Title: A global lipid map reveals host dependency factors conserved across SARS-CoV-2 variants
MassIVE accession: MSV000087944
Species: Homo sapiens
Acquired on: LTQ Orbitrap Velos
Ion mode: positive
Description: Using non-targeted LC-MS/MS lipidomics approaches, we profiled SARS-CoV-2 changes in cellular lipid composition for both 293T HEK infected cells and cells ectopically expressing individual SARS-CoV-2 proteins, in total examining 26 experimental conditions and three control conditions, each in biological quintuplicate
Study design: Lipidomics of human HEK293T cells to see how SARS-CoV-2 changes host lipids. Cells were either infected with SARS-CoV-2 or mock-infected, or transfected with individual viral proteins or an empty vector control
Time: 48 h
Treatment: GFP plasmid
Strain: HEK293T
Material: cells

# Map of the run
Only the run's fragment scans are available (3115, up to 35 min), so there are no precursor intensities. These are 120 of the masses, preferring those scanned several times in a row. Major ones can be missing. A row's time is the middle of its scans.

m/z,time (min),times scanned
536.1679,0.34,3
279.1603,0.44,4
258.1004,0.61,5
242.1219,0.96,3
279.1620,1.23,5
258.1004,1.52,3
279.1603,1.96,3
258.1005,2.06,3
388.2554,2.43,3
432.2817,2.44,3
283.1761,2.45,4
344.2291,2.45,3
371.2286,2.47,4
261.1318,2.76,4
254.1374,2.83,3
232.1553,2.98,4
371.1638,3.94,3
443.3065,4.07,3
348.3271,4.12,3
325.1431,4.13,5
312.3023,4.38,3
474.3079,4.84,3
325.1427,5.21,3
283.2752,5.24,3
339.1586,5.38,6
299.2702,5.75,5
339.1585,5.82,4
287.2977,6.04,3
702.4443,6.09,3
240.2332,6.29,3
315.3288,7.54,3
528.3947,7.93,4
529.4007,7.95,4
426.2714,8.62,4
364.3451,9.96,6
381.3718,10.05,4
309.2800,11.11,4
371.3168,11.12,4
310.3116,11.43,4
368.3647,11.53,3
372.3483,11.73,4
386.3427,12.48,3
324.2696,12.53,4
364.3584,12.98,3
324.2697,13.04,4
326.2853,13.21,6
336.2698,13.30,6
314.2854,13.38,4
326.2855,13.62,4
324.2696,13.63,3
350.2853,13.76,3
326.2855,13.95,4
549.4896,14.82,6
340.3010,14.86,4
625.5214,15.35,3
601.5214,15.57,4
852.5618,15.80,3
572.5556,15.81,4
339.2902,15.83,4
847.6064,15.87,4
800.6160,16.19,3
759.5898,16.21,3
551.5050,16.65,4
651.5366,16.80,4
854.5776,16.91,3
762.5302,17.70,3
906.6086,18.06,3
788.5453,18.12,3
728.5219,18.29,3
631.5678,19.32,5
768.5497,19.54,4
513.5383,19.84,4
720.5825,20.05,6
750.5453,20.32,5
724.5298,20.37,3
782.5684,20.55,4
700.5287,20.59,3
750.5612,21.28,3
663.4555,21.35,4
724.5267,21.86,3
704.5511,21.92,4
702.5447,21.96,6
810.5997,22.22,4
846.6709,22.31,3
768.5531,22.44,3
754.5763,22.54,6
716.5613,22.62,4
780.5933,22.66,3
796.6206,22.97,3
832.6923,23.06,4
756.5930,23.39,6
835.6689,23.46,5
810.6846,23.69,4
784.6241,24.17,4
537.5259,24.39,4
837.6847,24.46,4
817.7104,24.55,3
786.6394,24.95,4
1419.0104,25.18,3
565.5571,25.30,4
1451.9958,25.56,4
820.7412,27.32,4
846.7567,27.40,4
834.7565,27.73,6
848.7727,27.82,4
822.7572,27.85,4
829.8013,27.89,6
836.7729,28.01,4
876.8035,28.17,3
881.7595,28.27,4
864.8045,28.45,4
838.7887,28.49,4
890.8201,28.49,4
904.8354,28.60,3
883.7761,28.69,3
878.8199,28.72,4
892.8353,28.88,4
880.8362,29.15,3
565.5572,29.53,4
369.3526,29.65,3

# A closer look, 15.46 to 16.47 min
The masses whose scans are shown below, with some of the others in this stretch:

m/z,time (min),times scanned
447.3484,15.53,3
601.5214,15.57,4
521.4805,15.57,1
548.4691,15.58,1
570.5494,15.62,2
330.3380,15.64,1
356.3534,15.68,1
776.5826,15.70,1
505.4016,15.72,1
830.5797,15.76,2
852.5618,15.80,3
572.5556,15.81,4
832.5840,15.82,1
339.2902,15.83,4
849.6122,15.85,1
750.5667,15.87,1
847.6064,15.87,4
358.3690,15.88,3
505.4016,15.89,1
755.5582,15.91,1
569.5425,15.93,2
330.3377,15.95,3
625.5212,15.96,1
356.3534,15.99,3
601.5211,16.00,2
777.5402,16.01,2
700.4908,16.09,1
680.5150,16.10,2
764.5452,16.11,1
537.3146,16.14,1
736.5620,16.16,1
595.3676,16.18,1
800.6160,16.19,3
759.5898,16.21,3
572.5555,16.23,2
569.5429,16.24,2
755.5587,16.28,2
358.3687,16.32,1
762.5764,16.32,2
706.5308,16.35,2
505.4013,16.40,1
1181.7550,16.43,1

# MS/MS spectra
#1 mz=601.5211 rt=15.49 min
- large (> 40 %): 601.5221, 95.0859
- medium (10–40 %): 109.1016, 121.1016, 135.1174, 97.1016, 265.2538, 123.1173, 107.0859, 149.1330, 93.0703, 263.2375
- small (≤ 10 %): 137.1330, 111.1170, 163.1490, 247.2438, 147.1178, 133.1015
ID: Ion C39H69O4+, likely [M+H-H2O]+ of C39H70O5; structure open. Estimated probability 0.83.
Peak assignments: 601.5221 precursor; 265.2538 C18H33O+; 263.2375 C18H31O+; 247.2438 C18H31+; 163.1490 C12H19+; 149.1330 C11H17+; 147.1178 C11H15+; 137.1330 C10H17+; 135.1174 C10H15+; 133.1015 C10H13+; 123.1173 C9H15+; 121.1016 C9H13+; 111.1170 C8H15+; 109.1016 C8H13+; 107.0859 C8H11+; 97.1016 C7H13+; 95.0859 C7H11+; 93.0703 C7H9+

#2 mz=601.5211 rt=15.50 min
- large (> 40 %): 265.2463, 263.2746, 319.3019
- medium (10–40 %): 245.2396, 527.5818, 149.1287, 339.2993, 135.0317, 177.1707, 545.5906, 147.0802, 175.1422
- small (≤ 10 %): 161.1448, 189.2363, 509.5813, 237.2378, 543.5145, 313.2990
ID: Best ion formula, uncertain: C39H69O4+. Much of the strong signal is not assigned to this ion.

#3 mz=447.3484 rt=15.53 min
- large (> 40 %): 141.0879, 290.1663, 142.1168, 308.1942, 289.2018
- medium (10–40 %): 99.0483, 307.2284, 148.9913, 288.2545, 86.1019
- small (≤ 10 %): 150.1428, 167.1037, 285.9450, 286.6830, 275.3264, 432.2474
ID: Best ion formula, uncertain: C28H47O4+. Much of the strong signal is not assigned to this ion.

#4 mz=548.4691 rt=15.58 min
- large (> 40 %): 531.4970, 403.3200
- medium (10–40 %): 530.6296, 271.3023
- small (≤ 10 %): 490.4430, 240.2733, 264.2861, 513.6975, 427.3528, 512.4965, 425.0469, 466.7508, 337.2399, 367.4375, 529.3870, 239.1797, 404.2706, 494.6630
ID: Best ion formula, uncertain: C34H62NO4+. Much of the strong signal is not assigned to this ion.

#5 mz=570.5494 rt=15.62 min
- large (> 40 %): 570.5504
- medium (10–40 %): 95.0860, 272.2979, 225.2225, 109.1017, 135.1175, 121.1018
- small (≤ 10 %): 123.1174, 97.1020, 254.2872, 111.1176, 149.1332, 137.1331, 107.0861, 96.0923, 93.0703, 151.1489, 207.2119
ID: Low-mass fragments fit 151.1489 C11H19+, 149.1332 C11H17+, 137.1331 C10H17+, 135.1175 C10H15+, 123.1174 C9H15+, 121.1018 C9H13+, 111.1176 C8H15+, 109.1017 C8H13+, 107.0861 C8H11+, 95.0860 C7H11+, 93.0703 C7H9+.

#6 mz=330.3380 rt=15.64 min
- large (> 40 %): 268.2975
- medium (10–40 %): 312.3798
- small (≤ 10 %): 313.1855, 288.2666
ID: Best ion formula, uncertain: C20H44NO2+.

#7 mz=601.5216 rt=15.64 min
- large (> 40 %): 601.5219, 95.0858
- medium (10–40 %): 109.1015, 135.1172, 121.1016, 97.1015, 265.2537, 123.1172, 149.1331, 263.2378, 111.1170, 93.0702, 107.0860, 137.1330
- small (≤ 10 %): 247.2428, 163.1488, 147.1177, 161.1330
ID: Ion C39H69O4+, likely [M+H-H2O]+ of C39H70O5; structure open. Estimated probability 0.83.
Peak assignments: 601.5219 precursor; 265.2537 C18H33O+; 263.2378 C18H31O+; 247.2428 C18H31+; 163.1488 C12H19+; 161.1330 C12H17+; 149.1331 C11H17+; 147.1177 C11H15+; 137.1330 C10H17+; 135.1172 C10H15+; 123.1172 C9H15+; 121.1016 C9H13+; 111.1170 C8H15+; 109.1015 C8H13+; 107.0860 C8H11+; 97.1015 C7H13+; 95.0858 C7H11+; 93.0702 C7H9+

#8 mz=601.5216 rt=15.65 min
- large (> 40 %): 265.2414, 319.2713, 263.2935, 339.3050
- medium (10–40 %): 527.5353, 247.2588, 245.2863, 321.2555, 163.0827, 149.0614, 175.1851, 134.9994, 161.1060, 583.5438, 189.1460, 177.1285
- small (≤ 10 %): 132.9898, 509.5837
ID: Best ion formula, uncertain: C39H69O4+. This scan alone may not settle the call. Much of the strong signal is not assigned to this ion.

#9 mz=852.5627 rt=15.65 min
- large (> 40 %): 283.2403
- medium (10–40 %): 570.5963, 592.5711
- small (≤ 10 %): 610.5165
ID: Best ion formula, uncertain: C43H83NO13P+. This scan alone may not settle the call.

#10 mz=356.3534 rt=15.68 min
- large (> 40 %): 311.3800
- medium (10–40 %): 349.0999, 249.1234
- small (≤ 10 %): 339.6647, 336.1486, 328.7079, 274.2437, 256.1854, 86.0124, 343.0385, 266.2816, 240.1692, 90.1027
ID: The ion is C22H46NO2+. Much of the strong signal is not assigned to this ion.

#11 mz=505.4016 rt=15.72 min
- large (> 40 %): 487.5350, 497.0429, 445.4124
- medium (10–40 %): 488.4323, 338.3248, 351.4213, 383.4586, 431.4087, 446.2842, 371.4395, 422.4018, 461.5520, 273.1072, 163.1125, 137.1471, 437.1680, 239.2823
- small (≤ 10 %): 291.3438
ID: Best ion formula, uncertain: C30H53N2O4+. This scan alone may not settle the call. Much of the strong signal is not assigned to this ion.

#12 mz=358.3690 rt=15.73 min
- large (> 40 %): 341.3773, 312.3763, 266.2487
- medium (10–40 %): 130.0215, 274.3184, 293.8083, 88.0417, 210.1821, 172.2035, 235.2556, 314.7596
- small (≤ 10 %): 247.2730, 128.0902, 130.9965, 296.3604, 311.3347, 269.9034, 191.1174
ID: Best ion formula, uncertain: C22H48NO2+. Much of the strong signal is not assigned to this ion.

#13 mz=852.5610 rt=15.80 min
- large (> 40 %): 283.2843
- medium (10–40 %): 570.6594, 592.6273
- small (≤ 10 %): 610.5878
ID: Best ion formula, uncertain: C43H83NO13P+. This scan alone may not settle the call.

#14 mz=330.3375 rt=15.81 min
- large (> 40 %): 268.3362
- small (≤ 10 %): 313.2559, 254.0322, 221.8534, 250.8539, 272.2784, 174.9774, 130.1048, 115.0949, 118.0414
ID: Best ion formula, uncertain: C20H44NO2+.

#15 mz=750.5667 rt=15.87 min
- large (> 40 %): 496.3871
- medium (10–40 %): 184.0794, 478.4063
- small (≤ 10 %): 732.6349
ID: Best ion formula, uncertain: C40H81NO9P+. This scan alone may not settle the call.

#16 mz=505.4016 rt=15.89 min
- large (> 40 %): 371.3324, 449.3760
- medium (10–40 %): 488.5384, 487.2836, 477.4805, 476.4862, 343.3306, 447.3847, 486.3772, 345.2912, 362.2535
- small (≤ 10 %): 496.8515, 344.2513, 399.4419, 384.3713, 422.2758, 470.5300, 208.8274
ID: Best ion formula, uncertain: C30H53N2O4+. Estimated probability 0.57.
Peak assignments: 449.3760 C27H49N2O3+ (C3H4O lost); 447.3847 C29H51O3+ (CH2N2O lost); 371.3324 C26H43O+; 345.2912 C22H37N2O+

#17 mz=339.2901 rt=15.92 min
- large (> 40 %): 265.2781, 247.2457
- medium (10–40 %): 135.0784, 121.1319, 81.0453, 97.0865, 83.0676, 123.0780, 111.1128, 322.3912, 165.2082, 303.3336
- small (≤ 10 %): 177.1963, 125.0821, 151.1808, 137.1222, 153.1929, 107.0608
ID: The ion is C21H39O3+. This scan alone may not settle the call. Much of the strong signal is not assigned to this ion.

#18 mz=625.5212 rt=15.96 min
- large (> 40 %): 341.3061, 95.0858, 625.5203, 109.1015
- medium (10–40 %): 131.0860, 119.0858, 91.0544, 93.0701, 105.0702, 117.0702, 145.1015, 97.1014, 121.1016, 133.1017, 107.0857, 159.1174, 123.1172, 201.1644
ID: Best ion formula, uncertain: C41H69O4+.
Peak assignments: 625.5203 precursor; 341.3061 C21H41O3+; 201.1644 C15H21+; 159.1174 C12H15+; 145.1015 C11H13+; 133.1017 C10H13+; 131.0860 C10H11+; 123.1172 C9H15+; 121.1016 C9H13+; 119.0858 C9H11+; 117.0702 C9H9+; 109.1015 C8H13+; 107.0857 C8H11+; 105.0702 C8H9+; 97.1014 C7H13+; 95.0858 C7H11+; 93.0701 C7H9+; 91.0544 C7H7+

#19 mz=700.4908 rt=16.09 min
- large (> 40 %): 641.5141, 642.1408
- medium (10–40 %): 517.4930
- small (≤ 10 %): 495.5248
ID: The ion is C36H72NNaO8P+. This scan alone may not settle the call.

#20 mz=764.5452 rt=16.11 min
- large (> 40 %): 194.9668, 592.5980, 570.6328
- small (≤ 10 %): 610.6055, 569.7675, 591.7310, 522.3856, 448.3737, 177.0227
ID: Best ion formula, uncertain: C40H79NO10P+. This scan alone may not settle the call. Much of the strong signal is not assigned to this ion.

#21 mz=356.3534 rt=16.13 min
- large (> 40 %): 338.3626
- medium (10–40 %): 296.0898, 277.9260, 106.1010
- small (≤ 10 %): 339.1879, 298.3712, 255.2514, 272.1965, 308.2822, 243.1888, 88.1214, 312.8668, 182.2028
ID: Best ion formula, uncertain: C22H46NO2+. Much of the strong signal is not assigned to this ion.

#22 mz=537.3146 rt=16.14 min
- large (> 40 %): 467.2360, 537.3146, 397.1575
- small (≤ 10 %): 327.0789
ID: Best ion formula, uncertain: C33H46O4P+. Estimated probability 0.81. Likely class: Organic phosphoric acids and derivatives.
Peak assignments: 537.3146 precursor; 467.2360 C28H36O4P+ (C5H10 lost); 397.1575 C23H26O4P+; 327.0789 C18H16O4P+
Candidates for C33H45O4P [M+H]+, with the chance of each: tris[4-(2-methylbutan-2-yl)phenyl] phosphate, CCC(C)(C)c1ccc(OP(=O)(Oc2ccc(C(C)(C)CC)cc2)Oc2ccc(C(C)(C)CC)cc2)cc1: 0.36; tris[2-(2-methylbutan-2-yl)phenyl] phosphate, CCC(C)(C)c1ccccc1OP(=O)(Oc1ccccc1C(C)(C)CC)Oc1ccccc1C(C)(C)CC: 0.10; tris(2-pentylphenyl) phosphate, CCCCCc1ccccc1OP(=O)(Oc1ccccc1CCCCC)Oc1ccccc1CCCCC: 0.04; tris(4-pentylphenyl) phosphate, CCCCCc1ccc(OP(=O)(Oc2ccc(CCCCC)cc2)Oc2ccc(CCCCC)cc2)cc1: 0.04; none of these: 0.46

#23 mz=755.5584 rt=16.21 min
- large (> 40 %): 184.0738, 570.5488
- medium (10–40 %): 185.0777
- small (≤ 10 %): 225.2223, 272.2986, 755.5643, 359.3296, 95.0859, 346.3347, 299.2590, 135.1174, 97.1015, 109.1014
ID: Candidate ion formulas, none certain: C45H75N2O7+ 0.12.

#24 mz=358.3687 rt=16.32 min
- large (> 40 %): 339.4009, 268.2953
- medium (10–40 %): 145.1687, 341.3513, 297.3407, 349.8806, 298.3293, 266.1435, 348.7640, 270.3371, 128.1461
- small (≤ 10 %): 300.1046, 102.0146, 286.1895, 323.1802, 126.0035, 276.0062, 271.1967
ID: Best ion formula, uncertain: C22H48NO2+.

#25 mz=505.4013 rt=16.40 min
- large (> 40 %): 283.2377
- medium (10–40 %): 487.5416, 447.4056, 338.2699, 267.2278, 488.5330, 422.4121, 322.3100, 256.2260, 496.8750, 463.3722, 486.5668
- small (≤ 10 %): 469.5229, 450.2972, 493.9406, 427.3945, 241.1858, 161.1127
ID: Best ion formula, uncertain: C30H53N2O4+.

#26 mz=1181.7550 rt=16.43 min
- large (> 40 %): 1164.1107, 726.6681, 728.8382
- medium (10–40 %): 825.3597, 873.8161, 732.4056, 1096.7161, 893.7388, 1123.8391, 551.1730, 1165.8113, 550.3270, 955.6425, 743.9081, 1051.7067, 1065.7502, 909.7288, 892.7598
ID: Best ion formula, uncertain: C59H109N2O21+.

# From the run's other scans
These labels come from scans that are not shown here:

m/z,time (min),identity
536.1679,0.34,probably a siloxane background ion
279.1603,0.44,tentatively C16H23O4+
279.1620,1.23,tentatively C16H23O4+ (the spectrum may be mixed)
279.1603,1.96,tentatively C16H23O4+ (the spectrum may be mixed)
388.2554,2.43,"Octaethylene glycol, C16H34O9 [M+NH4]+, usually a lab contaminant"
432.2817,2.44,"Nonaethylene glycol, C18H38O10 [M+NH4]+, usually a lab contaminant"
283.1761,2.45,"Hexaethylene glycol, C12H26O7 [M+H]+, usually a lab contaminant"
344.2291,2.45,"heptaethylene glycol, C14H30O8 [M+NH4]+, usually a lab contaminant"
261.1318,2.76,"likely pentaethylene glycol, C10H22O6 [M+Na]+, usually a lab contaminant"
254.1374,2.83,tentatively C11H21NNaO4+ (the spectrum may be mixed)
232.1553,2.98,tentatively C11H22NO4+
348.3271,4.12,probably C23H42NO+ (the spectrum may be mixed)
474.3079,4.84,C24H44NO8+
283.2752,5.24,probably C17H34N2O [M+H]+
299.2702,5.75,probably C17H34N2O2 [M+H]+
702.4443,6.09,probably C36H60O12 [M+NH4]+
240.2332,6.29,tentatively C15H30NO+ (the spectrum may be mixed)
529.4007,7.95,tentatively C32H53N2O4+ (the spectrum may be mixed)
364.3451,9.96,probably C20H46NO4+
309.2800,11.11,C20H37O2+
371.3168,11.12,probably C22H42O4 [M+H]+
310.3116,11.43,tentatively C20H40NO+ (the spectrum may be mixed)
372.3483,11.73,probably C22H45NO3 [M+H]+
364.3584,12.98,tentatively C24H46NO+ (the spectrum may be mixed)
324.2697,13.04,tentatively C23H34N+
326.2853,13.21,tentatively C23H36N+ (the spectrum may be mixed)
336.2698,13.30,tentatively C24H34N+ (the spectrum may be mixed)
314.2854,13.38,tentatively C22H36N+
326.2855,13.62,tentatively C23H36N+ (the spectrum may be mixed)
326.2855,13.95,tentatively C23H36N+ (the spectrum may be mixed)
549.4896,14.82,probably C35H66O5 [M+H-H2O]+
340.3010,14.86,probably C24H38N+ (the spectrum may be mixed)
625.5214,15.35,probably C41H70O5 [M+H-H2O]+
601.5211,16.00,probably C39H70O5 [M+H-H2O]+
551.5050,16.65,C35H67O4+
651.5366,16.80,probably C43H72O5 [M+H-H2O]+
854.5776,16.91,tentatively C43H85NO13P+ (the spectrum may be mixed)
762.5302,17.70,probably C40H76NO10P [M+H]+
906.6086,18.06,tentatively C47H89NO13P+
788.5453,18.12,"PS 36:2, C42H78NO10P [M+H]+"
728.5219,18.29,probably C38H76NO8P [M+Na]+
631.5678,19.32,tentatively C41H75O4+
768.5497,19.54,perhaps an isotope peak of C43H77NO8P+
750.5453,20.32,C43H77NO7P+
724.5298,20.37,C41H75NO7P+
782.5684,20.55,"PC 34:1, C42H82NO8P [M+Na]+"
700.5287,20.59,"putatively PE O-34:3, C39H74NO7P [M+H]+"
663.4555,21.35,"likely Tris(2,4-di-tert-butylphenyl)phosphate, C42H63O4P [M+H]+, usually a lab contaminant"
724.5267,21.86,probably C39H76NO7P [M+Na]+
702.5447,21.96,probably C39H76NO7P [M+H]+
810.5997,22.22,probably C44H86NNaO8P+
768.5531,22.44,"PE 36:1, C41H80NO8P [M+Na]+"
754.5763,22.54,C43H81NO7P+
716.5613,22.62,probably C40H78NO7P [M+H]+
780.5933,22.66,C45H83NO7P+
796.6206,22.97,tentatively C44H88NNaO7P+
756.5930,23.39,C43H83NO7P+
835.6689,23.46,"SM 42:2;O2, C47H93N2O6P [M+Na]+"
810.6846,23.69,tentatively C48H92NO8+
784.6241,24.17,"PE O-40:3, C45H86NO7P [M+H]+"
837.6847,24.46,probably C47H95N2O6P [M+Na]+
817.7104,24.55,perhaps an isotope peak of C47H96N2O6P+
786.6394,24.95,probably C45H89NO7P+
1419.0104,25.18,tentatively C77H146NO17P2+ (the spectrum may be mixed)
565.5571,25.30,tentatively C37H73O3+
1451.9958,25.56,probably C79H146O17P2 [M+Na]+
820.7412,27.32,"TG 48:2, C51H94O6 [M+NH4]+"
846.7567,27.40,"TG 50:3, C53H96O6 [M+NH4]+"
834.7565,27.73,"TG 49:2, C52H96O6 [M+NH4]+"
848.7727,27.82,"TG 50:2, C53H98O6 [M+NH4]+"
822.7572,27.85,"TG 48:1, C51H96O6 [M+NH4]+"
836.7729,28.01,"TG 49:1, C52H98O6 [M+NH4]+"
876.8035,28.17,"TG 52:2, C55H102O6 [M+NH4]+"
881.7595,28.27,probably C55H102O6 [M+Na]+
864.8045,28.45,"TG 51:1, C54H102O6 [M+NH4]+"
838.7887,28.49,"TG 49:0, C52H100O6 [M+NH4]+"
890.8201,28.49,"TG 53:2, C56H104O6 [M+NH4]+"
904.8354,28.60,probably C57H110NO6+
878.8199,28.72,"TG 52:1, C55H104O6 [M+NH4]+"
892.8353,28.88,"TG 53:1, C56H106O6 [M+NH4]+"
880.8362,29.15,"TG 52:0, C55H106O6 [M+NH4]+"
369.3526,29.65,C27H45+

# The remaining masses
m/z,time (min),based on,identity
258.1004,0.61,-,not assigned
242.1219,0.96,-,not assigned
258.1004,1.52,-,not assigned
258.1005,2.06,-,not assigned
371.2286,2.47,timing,"probably [M+H]+ of the molecule that gives 388.2554 (Octaethylene glycol), usually a lab contaminant"
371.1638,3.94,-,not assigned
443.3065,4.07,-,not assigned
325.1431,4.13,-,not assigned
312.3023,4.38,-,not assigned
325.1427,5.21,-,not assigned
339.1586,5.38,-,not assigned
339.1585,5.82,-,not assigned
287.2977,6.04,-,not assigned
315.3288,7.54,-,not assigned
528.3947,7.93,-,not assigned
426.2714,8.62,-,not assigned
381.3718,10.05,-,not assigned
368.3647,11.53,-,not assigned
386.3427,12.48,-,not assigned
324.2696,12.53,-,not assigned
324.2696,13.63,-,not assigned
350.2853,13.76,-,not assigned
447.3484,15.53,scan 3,tentatively C28H47O4+ (the spectrum may be mixed)
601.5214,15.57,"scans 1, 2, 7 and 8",probably C39H70O5 [M+H-H2O]+
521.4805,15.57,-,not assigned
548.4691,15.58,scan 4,tentatively C34H62NO4+ (the spectrum may be mixed)
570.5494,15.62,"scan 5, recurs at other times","not assigned (perhaps background, or a peak's tail)"
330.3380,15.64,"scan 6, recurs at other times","tentatively C20H44NO2+ (perhaps background, or a peak's tail)"
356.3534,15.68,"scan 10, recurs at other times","probably C22H46NO2+ (the spectrum may be mixed) (perhaps background, or a peak's tail)"
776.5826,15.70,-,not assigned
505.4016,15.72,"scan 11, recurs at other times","tentatively C30H53N2O4+ (the spectrum may be mixed) (perhaps background, or a peak's tail)"
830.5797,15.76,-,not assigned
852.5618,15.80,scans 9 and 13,tentatively C43H83NO13P+
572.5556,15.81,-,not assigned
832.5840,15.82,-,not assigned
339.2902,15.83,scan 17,probably C21H39O3+ (the spectrum may be mixed)
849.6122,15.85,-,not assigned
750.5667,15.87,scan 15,tentatively C40H81NO9P+
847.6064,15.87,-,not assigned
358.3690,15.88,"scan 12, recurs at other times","tentatively C22H48NO2+ (the spectrum may be mixed) (perhaps background, or a peak's tail)"
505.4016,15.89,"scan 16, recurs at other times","tentatively C30H53N2O4+ (perhaps background, or a peak's tail)"
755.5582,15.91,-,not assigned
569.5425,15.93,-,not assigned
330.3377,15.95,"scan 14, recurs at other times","tentatively C20H44NO2+ (perhaps background, or a peak's tail)"
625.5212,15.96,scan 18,tentatively C41H69O4+
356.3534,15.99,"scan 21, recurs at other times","tentatively C22H46NO2+ (the spectrum may be mixed) (perhaps background, or a peak's tail)"
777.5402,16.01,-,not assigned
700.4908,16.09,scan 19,probably C36H72NNaO8P+
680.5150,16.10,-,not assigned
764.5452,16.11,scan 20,tentatively C40H79NO10P+ (the spectrum may be mixed)
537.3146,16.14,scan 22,tentatively C33H46O4P+
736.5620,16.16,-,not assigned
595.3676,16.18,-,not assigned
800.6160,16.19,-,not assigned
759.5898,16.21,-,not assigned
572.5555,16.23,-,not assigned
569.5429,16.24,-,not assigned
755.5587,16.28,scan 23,not assigned
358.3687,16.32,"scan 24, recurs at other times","tentatively C22H48NO2+ (perhaps background, or a peak's tail)"
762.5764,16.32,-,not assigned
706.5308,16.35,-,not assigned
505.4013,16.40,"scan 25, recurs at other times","tentatively C30H53N2O4+ (perhaps background, or a peak's tail)"
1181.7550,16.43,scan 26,tentatively C59H109N2O21+
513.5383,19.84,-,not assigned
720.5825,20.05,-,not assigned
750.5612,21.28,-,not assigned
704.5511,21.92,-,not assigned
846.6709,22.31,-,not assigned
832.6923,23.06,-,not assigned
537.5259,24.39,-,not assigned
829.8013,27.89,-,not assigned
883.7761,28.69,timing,probably [M+Na]+ of the molecule that gives 878.8199 (TG 52:1)
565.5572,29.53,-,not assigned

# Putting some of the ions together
- At 2.43 min, 2 masses probably come from one molecule, Octaethylene glycol (C16H34O9), usually a lab contaminant: 388.2554 [M+NH4]+ and 371.2286 [M+H]+.
- At 28.72 min, 2 masses probably come from one molecule, TG 52:1 (C55H104O6): 878.8199 [M+NH4]+ and 883.7761 [M+Na]+.